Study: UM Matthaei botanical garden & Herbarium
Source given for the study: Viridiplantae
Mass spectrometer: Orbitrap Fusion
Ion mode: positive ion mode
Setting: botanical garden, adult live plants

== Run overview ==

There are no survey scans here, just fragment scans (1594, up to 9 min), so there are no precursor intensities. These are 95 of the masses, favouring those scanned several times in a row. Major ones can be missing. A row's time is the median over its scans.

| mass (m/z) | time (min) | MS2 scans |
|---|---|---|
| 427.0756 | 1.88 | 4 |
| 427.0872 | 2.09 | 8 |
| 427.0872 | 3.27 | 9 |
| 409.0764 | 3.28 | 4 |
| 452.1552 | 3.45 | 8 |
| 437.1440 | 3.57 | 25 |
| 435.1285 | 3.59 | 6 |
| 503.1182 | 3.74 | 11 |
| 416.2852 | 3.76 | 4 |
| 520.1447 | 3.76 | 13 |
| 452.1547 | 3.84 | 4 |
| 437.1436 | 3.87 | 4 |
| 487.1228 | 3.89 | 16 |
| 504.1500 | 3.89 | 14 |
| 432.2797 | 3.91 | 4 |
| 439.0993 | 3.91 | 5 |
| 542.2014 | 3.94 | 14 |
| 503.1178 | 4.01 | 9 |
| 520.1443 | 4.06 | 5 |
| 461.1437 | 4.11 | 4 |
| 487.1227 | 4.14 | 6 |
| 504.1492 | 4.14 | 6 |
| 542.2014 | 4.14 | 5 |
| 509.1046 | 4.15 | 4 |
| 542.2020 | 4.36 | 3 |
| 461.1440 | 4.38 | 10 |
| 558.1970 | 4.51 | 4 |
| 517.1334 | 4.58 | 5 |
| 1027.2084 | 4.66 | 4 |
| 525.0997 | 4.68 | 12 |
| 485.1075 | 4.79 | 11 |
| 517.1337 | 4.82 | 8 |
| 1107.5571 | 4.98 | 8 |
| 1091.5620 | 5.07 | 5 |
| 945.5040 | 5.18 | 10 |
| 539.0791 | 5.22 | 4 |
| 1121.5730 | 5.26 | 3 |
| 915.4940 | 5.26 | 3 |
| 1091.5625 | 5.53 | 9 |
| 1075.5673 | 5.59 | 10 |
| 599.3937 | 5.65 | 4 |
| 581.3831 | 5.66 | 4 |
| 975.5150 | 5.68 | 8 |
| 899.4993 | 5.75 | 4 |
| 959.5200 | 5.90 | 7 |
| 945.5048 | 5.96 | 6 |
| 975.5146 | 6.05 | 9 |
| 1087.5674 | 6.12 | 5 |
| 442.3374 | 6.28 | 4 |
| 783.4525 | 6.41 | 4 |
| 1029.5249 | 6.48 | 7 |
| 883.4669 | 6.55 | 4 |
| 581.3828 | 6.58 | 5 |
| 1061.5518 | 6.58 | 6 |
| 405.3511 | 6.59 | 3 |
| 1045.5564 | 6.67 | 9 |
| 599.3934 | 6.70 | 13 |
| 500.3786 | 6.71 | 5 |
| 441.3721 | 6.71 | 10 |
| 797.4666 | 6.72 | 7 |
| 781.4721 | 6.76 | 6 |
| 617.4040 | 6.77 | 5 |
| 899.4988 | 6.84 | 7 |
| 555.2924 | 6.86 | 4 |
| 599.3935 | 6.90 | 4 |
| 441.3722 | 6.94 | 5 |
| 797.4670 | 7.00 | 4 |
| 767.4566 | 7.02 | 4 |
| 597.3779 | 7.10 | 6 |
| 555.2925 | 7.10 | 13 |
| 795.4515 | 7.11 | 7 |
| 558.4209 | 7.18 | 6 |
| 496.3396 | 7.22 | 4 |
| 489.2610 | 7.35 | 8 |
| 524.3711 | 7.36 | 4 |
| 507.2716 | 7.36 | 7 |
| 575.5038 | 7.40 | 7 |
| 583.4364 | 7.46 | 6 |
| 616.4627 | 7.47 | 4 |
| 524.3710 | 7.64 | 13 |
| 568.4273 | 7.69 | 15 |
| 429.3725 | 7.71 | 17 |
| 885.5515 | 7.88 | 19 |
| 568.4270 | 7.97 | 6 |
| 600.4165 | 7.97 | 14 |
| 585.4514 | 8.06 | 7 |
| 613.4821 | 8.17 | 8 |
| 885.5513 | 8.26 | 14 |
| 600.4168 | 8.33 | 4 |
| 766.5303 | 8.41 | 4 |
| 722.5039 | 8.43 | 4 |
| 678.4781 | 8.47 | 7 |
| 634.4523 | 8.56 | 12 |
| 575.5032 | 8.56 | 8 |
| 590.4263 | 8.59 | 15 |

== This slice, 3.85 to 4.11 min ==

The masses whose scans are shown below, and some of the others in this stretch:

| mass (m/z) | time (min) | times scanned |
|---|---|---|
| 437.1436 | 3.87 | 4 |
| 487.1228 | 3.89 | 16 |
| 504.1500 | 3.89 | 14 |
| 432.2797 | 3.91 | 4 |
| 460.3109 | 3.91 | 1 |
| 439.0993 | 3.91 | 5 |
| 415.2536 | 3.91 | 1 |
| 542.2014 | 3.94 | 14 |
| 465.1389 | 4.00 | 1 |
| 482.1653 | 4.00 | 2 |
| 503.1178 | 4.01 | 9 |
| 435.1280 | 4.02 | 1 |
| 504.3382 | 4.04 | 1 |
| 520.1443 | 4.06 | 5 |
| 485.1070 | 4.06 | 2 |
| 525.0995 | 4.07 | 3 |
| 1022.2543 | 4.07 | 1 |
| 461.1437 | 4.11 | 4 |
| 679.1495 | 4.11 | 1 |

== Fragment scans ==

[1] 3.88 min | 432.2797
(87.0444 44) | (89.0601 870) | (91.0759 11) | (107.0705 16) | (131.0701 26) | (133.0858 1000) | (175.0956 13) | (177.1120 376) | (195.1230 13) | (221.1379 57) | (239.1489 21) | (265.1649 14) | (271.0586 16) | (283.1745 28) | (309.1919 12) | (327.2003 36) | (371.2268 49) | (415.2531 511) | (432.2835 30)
Likely Nonaethylene glycol, OCCOCCOCCOCCOCCOCCOCCOCCOCCO (C18H38O10, [M+NH4]+). (p = 0.88). Likely class: Organooxygen compounds.
Possible structures for C18H38O10 [M+NH4]+ (probability): Nonaethylene glycol, OCCOCCOCCOCCOCCOCCOCCOCCOCCO: 0.88; not listed: 0.12
Annotated peaks: 432.2835 C18H42NO10+ (precursor); 415.2531 C18H39O10+ loss of NH3; 371.2268 C16H35O9+ (piece *OCCOCCOCCOCCOCCOCCOCCOCCO); 221.1379 C10H21O5+ (piece *CCOCCOCCOCCOCCO); 177.1120 C8H17O4+ (piece *CCOCCOCCOCCO); 133.0858 C6H13O3+ (piece *CCOCCOCCO); 89.0601 C4H9O2+ (piece *CCOCCO); 87.0444 C4H7O2+

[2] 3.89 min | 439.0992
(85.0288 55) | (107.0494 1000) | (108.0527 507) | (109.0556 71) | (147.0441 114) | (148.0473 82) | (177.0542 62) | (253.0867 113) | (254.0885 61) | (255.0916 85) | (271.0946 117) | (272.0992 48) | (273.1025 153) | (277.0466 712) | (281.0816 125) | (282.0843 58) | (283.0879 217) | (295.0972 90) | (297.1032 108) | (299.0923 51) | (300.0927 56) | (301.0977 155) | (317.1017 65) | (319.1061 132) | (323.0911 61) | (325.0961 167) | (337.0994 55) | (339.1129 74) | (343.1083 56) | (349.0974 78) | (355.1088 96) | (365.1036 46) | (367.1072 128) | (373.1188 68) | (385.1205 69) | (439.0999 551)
Ion formula C21H20NaO9+; adduct and structure open. This scan alone may not settle the call. (p = 0.98).
Annotated peaks: 439.0999 C21H20NaO9+ (precursor); 323.0911 C19H15O5+; 317.1017 C17H17O6+; 299.0923 C17H15O5+; 295.0972 C18H15O4+; 281.0816 C17H13O4+; 277.0466 C15H10NaO4+; 271.0946 C14H16NaO4+; 253.0867 C16H13O3+; 177.0542 C10H9O3+; 147.0441 C9H7O2+; 107.0494 C7H7O+; 85.0288 C4H5O2+

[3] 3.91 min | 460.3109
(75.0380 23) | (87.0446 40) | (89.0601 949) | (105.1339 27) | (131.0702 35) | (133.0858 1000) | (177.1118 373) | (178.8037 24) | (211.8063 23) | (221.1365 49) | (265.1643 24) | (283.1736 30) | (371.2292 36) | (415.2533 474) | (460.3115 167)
[M+NH4]+ of C20H42O10; best candidate, uncertain: PEG-10EO, CCOCCOCCOCCOCCOCCOCCOCCOCCOCCO. (p = 0.54). Likely class: Organooxygen compounds.
Possible structures for C20H42O10 [M+NH4]+ (probability): PEG-10EO, CCOCCOCCOCCOCCOCCOCCOCCOCCOCCO: 0.54; not listed: 0.46
Annotated peaks: 460.3115 C20H46NO10+ (precursor); 415.2533 C18H39O10+ loss of C2H7N; 177.1118 C8H17O4+; 133.0858 C6H13O3+; 89.0601 C4H9O2+; 87.0446 C4H7O2+

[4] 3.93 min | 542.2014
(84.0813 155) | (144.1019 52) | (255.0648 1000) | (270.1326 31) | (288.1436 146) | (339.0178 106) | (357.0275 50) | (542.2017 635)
Likely formula C28H31NO10 ([M+H]+, ion C28H32NO10+). (p = 0.97). Likely class: Isoflavonoids.
Annotated peaks: 542.2017 C28H32NO10+ (precursor); 288.1436 C13H22NO6+; 255.0648 C15H11O4+; 144.1019 C7H14NO2+; 84.0813 C5H10N+

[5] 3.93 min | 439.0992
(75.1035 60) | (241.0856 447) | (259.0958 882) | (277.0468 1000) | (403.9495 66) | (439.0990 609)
Ion formula C21H20NaO9+; adduct and structure open. (p = 1.00).
Possible structures for C21H20O9 [M+Na]+ (probability): Daidzin, O=c1c(-c2ccc(O)cc2)coc2cc(OC3OC(CO)C(O)C(O)C3O)ccc12: 0.10; not listed: 0.90
Annotated peaks: 439.0990 C21H20NaO9+ (precursor); 277.0468 C15H10NaO4+; 259.0958 C15H15O4+; 241.0856 C15H13O3+

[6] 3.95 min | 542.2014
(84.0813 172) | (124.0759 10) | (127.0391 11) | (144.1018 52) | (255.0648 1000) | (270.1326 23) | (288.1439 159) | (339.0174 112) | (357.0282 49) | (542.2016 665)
Likely formula C28H31NO10 ([M+H]+, ion C28H32NO10+). (p = 0.97). Likely class: Isoflavonoids.
Annotated peaks: 542.2016 C28H32NO10+ (precursor); 288.1439 C13H22NO6+; 255.0648 C15H11O4+; 144.1018 C7H14NO2+; 84.0813 C5H10N+

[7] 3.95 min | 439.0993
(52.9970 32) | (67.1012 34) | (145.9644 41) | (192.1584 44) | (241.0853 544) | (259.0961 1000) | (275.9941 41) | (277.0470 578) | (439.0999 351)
Ion formula C21H20NaO9+; adduct and structure open. (p = 1.00).
Possible structures for C21H20O9 [M+Na]+ (probability): Daidzin, O=c1c(-c2ccc(O)cc2)coc2cc(OC3OC(CO)C(O)C(O)C3O)ccc12: 0.10; not listed: 0.90
Annotated peaks: 439.0999 C21H20NaO9+ (precursor); 277.0470 C15H10NaO4+; 259.0961 C15H15O4+; 241.0853 C15H13O3+

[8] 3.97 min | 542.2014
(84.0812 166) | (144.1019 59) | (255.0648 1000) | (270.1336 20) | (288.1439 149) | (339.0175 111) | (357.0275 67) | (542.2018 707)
Likely formula C28H31NO10 ([M+H]+, ion C28H32NO10+). (p = 0.97). Likely class: Isoflavonoids.
Annotated peaks: 542.2018 C28H32NO10+ (precursor); 288.1439 C13H22NO6+; 255.0648 C15H11O4+; 144.1019 C7H14NO2+; 84.0812 C5H10N+

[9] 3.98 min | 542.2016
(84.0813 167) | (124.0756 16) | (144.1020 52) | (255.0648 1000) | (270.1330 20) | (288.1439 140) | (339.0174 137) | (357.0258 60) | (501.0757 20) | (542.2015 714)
Likely formula C28H31NO10 ([M+H]+, ion C28H32NO10+). (p = 0.97). Likely class: Isoflavonoids.
Annotated peaks: 542.2015 C28H32NO10+ (precursor); 288.1439 C13H22NO6+; 255.0648 C15H11O4+; 144.1020 C7H14NO2+; 84.0813 C5H10N+

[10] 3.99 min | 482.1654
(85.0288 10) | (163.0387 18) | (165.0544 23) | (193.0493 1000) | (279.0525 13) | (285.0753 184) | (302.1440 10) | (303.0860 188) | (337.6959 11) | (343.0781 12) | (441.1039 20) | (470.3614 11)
Likely formula C22H24O11 ([M+NH4]+, ion C22H28NO11+). (p = 0.99).
Annotated peaks: 303.0860 C16H15O6+; 285.0753 C16H13O5+; 193.0493 C10H9O4+

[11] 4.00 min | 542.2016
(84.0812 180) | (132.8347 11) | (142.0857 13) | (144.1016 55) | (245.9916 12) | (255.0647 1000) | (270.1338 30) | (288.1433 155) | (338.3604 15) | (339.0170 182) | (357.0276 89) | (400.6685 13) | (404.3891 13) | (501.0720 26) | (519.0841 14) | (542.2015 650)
Likely formula C28H31NO10 ([M+H]+, ion C28H32NO10+). (p = 0.96). Likely class: Isoflavonoids.
Annotated peaks: 542.2015 C28H32NO10+ (precursor); 288.1433 C13H22NO6+; 255.0647 C15H11O4+; 144.1016 C7H14NO2+; 84.0812 C5H10N+

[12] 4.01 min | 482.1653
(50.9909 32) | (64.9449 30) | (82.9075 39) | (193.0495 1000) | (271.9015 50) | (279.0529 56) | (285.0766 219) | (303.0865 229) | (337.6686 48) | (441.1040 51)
Likely formula C22H24O11 ([M+NH4]+, ion C22H28NO11+). (p = 0.99).
Annotated peaks: 303.0865 C16H15O6+; 285.0766 C16H13O5+; 193.0495 C10H9O4+

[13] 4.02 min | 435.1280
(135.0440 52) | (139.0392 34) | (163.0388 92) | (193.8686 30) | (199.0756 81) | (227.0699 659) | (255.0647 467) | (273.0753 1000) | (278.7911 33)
Ion formula C21H23O10+; adduct and structure open. (p = 0.95).
Annotated peaks: 273.0753 C15H13O5+; 255.0647 C15H11O4+; 227.0699 C14H11O3+; 199.0756 C13H11O2+; 163.0388 C9H7O3+; 135.0440 C8H7O2+

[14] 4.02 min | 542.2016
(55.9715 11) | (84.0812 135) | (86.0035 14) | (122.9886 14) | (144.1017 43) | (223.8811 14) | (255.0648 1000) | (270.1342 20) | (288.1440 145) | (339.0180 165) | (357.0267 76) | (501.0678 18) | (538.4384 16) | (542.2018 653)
Likely formula C28H31NO10 ([M+H]+, ion C28H32NO10+). (p = 0.97). Likely class: Isoflavonoids.
Annotated peaks: 542.2018 C28H32NO10+ (precursor); 288.1440 C13H22NO6+; 255.0648 C15H11O4+; 144.1017 C7H14NO2+; 84.0812 C5H10N+

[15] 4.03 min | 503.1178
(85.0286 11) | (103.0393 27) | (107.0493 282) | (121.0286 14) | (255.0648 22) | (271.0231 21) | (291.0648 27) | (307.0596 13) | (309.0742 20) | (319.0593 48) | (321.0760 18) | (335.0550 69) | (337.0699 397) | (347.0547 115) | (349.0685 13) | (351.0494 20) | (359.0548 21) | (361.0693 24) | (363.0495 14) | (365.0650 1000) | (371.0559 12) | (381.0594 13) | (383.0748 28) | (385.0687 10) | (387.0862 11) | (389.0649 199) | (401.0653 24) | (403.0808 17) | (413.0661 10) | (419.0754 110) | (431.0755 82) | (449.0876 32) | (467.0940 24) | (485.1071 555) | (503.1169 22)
Ion formula C24H23O12+; adduct and structure open. (p = 0.97). Likely class: Anthracenes.
Annotated peaks: 503.1169 C24H23O12+ (precursor); 485.1071 C24H21O11+ loss of H2O; 431.0755 C24H15O8+; 419.0754 C23H15O8+; 389.0649 C22H13O7+; 365.0650 C20H13O7+; 337.0699 C19H13O6+; 335.0550 C19H11O6+; 319.0593 C19H11O5+; 107.0493 C7H7O+

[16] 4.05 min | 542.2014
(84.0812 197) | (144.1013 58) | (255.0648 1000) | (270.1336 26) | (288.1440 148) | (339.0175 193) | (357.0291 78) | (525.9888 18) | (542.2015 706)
Likely formula C28H31NO10 ([M+H]+, ion C28H32NO10+). (p = 0.97). Likely class: Isoflavonoids.
Annotated peaks: 542.2015 C28H32NO10+ (precursor); 288.1440 C13H22NO6+; 255.0648 C15H11O4+; 144.1013 C7H14NO2+; 84.0812 C5H10N+

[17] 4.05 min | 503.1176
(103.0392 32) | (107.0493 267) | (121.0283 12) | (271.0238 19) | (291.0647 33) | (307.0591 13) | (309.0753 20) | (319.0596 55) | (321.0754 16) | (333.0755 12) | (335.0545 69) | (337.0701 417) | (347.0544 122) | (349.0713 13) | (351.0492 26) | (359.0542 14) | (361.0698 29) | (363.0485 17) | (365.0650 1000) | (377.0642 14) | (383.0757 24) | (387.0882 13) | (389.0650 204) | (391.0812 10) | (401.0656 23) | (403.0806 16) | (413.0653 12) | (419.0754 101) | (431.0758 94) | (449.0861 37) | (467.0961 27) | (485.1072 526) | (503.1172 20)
Ion formula C24H23O12+; adduct and structure open. (p = 0.97). Likely class: Anthracenes.
Annotated peaks: 503.1172 C24H23O12+ (precursor); 485.1072 C24H21O11+ loss of H2O; 431.0758 C24H15O8+; 419.0754 C23H15O8+; 389.0650 C22H13O7+; 365.0650 C20H13O7+; 337.0701 C19H13O6+; 335.0545 C19H11O6+; 319.0596 C19H11O5+; 107.0493 C7H7O+

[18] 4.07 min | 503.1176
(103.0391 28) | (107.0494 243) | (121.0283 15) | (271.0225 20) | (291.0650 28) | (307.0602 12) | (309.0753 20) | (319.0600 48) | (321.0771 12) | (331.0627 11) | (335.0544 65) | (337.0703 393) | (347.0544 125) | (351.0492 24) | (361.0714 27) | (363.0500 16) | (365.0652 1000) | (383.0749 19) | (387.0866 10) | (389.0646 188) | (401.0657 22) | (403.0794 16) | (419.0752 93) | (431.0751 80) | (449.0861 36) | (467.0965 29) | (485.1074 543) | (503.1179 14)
Ion formula C24H23O12+; adduct and structure open. (p = 0.97). Likely class: Anthracenes.
Annotated peaks: 503.1179 C24H23O12+ (precursor); 485.1074 C24H21O11+ loss of H2O; 431.0751 C24H15O8+; 419.0752 C23H15O8+; 389.0646 C22H13O7+; 365.0652 C20H13O7+; 337.0703 C19H13O6+; 335.0544 C19H11O6+; 319.0600 C19H11O5+; 107.0494 C7H7O+

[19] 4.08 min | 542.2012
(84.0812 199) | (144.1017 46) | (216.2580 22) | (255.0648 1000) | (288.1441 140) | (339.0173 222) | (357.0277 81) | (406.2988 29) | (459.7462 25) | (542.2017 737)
Likely formula C28H31NO10 ([M+H]+, ion C28H32NO10+). (p = 0.96). Likely class: Isoflavonoids.
Annotated peaks: 542.2017 C28H32NO10+ (precursor); 288.1441 C13H22NO6+; 255.0648 C15H11O4+; 144.1017 C7H14NO2+; 84.0812 C5H10N+

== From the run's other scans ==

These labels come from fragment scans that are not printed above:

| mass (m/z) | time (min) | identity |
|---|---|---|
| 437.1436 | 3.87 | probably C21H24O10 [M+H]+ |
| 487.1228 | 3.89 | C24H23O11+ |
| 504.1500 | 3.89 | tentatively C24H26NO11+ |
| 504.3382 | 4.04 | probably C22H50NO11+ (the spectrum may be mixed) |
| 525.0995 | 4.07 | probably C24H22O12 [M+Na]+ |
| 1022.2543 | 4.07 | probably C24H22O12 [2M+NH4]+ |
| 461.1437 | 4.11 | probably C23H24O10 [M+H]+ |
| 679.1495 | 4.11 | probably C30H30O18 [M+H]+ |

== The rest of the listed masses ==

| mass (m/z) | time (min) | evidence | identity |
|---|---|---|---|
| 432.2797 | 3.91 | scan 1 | likely Nonaethylene glycol, C18H38O10 [M+NH4]+, usually a lab contaminant |
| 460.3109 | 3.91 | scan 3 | tentatively PEG-10EO, C20H42O10 [M+NH4]+, usually a lab contaminant |
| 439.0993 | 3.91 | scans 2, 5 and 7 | probably C21H20NaO9+ |
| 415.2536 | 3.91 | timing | probably [M+H]+ of the molecule that gives 432.2797 (likely Nonaethylene glycol), usually a lab contaminant |
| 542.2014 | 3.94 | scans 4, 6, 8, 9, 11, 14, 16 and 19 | probably C28H31NO10 [M+H]+ |
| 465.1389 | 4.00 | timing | probably [M+H]+ of the molecule that gives 482.1653 (C22H24O11) |
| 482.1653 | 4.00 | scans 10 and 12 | probably C22H24O11 [M+NH4]+ |
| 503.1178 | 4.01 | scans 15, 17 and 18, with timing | probably [M+H]+ of the molecule that gives 525.0995 (C24H22O12) |
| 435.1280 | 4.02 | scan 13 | C21H23O10+ |
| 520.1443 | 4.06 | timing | probably [M+NH4]+ of the molecule that gives 525.0995 (C24H22O12) |
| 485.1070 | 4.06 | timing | probably [M+H-H2O]+ of the molecule that gives 1022.2543 (C24H22O12) |

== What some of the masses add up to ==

- At 3.91 min, 2 masses probably come from one molecule, likely Nonaethylene glycol (C18H38O10), usually a lab contaminant: 432.2797 [M+NH4]+ and 415.2536 [M+H]+.
- At 4.00 min, 2 masses probably come from one molecule, C22H24O11: 482.1653 [M+NH4]+ and 465.1389 [M+H]+.
- At 4.07 min, 3 masses probably come from one molecule, C24H22O12: 525.0995 [M+Na]+, 503.1178 [M+H]+ and 520.1443 [M+NH4]+.
- At 4.07 min, 2 masses probably come from one molecule, C24H22O12: 1022.2543 [2M+NH4]+ and 485.1070 [M+H-H2O]+.